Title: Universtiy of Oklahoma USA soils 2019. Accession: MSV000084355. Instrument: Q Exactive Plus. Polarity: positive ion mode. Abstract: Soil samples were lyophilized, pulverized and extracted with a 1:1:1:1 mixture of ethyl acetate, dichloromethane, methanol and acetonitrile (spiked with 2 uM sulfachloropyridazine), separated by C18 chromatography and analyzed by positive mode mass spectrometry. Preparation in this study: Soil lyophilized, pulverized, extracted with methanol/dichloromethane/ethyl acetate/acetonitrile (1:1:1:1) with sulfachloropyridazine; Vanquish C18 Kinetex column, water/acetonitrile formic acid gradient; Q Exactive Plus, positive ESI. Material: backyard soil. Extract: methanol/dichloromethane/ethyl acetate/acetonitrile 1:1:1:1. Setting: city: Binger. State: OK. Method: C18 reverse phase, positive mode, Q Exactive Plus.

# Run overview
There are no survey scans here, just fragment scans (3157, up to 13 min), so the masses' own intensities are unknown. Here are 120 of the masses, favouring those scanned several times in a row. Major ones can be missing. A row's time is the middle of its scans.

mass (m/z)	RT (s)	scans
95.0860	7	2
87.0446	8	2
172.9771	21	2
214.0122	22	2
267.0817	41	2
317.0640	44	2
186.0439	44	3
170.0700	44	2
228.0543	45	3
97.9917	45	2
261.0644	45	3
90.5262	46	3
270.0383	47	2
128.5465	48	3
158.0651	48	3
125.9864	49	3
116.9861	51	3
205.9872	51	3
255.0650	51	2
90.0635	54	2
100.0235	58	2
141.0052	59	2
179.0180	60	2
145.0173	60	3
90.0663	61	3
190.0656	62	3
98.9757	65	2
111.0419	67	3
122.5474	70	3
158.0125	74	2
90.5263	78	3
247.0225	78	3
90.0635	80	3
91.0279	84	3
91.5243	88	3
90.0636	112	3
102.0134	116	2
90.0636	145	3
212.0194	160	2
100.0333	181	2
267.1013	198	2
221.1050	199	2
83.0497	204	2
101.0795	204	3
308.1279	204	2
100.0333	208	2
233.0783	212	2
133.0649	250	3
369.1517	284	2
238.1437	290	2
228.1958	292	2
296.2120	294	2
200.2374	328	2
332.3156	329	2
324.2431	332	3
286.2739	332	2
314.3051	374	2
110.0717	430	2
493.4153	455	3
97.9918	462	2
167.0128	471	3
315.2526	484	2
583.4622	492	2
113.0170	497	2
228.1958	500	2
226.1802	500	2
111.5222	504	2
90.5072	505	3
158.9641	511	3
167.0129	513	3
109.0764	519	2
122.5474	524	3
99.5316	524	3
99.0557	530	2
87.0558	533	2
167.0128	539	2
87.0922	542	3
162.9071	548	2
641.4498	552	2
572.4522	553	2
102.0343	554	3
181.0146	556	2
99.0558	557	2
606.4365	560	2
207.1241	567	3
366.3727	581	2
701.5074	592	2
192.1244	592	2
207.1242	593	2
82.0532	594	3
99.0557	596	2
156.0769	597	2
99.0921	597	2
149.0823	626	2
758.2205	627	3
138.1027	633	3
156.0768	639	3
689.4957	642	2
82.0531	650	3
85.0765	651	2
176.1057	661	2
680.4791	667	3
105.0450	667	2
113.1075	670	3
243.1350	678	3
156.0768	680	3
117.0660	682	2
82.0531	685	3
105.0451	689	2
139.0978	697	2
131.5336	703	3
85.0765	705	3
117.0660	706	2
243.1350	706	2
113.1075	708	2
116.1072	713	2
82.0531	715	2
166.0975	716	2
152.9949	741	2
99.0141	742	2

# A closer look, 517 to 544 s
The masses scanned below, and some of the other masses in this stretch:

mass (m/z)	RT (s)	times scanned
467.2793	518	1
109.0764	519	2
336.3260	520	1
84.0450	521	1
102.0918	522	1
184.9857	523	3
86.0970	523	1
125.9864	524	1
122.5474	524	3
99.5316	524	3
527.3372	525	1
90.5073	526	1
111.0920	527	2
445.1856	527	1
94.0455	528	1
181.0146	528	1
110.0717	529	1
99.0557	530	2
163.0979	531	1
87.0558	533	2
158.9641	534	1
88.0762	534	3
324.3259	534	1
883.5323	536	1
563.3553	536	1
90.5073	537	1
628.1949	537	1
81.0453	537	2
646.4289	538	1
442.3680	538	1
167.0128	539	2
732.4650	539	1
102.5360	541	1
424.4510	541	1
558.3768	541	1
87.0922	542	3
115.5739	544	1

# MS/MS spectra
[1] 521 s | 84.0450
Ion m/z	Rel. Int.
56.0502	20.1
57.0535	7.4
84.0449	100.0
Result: Ion formula C4H6NO+; adduct and structure open. This scan alone may not settle the call. (p = 0.98).
Peak assignments: 84.0449 = C4H6NO+ (precursor); 56.0502 = C3H6N+ (loss of CO)

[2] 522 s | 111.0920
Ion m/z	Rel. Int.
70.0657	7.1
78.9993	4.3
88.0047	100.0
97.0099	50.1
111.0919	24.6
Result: Ion formula C6H11N2+; adduct and structure open. This scan alone may not settle the call. Some main peaks are unassigned, so the spectrum may be mixed.

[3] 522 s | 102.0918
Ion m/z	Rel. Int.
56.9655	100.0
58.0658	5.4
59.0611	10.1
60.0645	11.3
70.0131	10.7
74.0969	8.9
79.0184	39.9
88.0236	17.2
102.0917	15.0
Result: Ion formula C5H12NO+; adduct and structure open. Possibly formed in the source. Some main peaks are unassigned, so the spectrum may be mixed.

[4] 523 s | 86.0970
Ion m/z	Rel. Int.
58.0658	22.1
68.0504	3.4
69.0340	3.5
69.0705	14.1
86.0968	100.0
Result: C5H12N+; most likely C5H11N as [M+H]+. No structure assigned. (p = 0.89).
Peak assignments: 86.0968 = C5H12N+ (precursor); 69.0705 = C5H9+ (loss of NH3); 58.0658 = C3H8N+ (loss of C2H4)
Ranked candidates for C5H11N [M+H]+: Piperidine, C1CCNCC1: 40%; 3-methylbutan-1-imine, CC(C)CC=N: 10%; 2-methylbutan-1-imine, CCC(C)C=N: 4%; none of these: 46%

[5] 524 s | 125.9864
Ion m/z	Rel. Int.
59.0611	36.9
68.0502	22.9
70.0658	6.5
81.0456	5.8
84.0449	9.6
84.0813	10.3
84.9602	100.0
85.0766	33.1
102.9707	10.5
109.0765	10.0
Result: Reads as inorganic or metal-containing ion. This scan alone may not settle the call. (p = 0.65)

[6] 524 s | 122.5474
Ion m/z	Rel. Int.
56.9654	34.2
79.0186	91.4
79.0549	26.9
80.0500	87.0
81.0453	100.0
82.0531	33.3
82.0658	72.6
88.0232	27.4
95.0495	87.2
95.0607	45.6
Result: Unknown.

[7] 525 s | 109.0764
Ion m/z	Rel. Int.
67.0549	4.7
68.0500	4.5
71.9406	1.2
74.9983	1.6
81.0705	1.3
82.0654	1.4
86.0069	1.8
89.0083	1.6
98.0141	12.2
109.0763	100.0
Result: Ion formula C6H9N2+; adduct and structure open.

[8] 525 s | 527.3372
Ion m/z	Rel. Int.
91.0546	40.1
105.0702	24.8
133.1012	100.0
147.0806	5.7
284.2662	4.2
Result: Tentative composition C32H47O6+. (p = 0.78).
Peak assignments: 147.0806 = C10H11O+; 133.1012 = C10H13+; 105.0702 = C8H9+; 91.0546 = C7H7+

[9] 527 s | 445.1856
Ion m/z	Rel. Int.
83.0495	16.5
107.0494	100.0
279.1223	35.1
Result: Tentative composition C24H29O8+. (p = 0.84).
Peak assignments: 279.1223 = C15H19O5+; 107.0494 = C7H7O+; 83.0495 = C5H7O+

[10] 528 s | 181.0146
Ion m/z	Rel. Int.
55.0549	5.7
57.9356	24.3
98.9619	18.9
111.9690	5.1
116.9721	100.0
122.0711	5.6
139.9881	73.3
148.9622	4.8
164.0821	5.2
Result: Reads as inorganic or metal-containing ion. (p = 0.80)

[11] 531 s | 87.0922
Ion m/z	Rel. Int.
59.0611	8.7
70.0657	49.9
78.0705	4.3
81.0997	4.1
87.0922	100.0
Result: C4H11N2+; most likely C4H10N2 as [M+H]+. No structure assigned. (p = 0.76).
Peak assignments: 87.0922 = C4H11N2+ (precursor); 70.0657 = C4H8N+ (loss of NH3); 59.0611 = C2H7N2+ (loss of C2H4)
Ranked candidates for C4H10N2 [M+H]+: 2-methylcyclopropane-1,1-diamine, CC1CC1(N)N: 7%; 2-methylazetidin-2-amine, CC1(N)CCN1: 3%; none of these: 90%

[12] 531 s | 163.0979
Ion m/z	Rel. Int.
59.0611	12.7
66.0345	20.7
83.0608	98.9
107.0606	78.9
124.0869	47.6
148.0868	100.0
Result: Ion formula C8H11N4+; adduct and structure open. (p = 0.96).
Peak assignments: 124.0869 = C6H10N3+ (loss of C2HN); 107.0606 = C6H7N2+ (loss of C2H4N2); 83.0608 = C4H7N2+ (loss of C4H4N2); 66.0345 = C4H4N+ (loss of C4H7N3); 59.0611 = C2H7N2+

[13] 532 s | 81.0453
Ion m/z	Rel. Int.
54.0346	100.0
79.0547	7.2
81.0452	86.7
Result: C4H5N2+; most likely C4H4N2 as [M+H]+. No structure assigned. This scan alone may not settle the call. (p = 0.85).
Peak assignments: 81.0452 = C4H5N2+ (precursor); 54.0346 = C3H4N+ (loss of HCN)
Ranked candidates: Pyrimidine, c1cncnc1 as [M+H]+: 31%; 1H-imidazol-5-ylmethanol, OCc1cnc[nH]1 as [M+H-H2O]+: 6%; Pyrazine, c1cnccn1 as [M+H]+: 3%; none of these: 60%

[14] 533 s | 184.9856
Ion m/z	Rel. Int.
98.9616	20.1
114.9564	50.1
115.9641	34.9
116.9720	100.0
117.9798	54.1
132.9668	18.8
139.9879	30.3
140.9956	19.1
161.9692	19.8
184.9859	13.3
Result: Reads as inorganic or metal-containing ion. (p = 0.80)

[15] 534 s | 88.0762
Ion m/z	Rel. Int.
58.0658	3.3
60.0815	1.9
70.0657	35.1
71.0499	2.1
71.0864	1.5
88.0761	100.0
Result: C4H10NO+; most likely C4H9NO as [M+H]+. No structure assigned. (p = 0.79).
Peak assignments: 88.0761 = C4H10NO+ (precursor); 71.0499 = C4H7O+ (loss of NH3); 70.0657 = C4H8N+ (loss of H2O); 60.0815 = C3H10N+ (loss of CO); 58.0658 = C3H8N+ (loss of CH2O)
Ranked candidates for C4H9NO [M+H]+: 2-methylazetidin-2-ol, CC1(O)CCN1: 6%; 3-aminobut-3-en-2-ol, C=C(N)C(C)O: 5%; 1-imino-2-methylpropan-2-ol, CC(C)(O)C=N: 3%; none of these: 86%

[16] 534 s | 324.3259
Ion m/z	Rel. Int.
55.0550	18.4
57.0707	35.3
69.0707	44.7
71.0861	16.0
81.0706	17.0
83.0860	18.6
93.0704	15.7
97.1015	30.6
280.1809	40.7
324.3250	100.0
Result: Tentatively the lipid FA 21:1 amide (C21H41NO, [M+H]+). (p = 0.68).
Peak assignments: 324.3250 = C21H42NO+ (precursor); 97.1015 = C7H13+; 93.0704 = C7H9+; 83.0860 = C6H11+; 81.0706 = C6H9+; 71.0861 = C5H11+; 69.0707 = C5H9+; 57.0707 = C4H9+; 55.0550 = C4H7+

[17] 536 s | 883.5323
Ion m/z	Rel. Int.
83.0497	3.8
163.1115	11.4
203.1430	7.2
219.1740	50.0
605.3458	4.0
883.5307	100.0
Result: Tentative composition C52H76NaO10+. This ion alone may not settle the call. (p = 0.71).
Peak assignments: 883.5307 = C52H76NaO10+ (precursor); 219.1740 = C15H23O+; 203.1430 = C14H19O+; 163.1115 = C11H15O+; 83.0497 = C5H7O+

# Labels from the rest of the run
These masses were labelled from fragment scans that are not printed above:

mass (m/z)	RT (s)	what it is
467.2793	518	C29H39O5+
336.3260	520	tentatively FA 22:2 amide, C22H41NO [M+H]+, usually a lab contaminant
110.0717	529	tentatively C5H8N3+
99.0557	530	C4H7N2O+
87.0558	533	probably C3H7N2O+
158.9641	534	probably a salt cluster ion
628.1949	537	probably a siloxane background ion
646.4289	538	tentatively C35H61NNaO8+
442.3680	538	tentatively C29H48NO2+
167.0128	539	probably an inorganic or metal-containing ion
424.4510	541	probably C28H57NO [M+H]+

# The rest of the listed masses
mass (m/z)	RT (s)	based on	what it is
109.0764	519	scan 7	probably C6H9N2+
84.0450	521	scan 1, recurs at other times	probably C4H6NO+ (perhaps background, or a peak's tail)
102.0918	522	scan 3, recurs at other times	probably C5H12NO+ (the spectrum may be mixed) (perhaps background, or a peak's tail)
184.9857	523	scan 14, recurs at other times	probably an inorganic or metal-containing ion (perhaps background, or a peak's tail)
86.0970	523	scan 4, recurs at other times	probably C5H11N [M+H]+ (perhaps background, or a peak's tail)
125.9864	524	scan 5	probably an inorganic or metal-containing ion
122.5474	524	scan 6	no label
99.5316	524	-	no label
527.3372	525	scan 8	tentatively C32H47O6+
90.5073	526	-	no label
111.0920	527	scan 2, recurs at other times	probably C6H11N2+ (the spectrum may be mixed) (perhaps background, or a peak's tail)
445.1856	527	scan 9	tentatively C24H29O8+
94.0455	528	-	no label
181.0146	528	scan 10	probably an inorganic or metal-containing ion
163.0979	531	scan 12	C8H11N4+
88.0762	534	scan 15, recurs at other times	probably C4H9NO [M+H]+ (perhaps background, or a peak's tail)
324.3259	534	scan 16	tentatively FA 21:1 amide, C21H41NO [M+H]+
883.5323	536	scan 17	tentatively C52H76NaO10+
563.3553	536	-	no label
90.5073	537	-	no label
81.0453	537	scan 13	probably C4H4N2 [M+H]+
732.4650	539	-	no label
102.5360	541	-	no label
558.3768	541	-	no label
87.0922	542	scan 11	probably C4H10N2 [M+H]+
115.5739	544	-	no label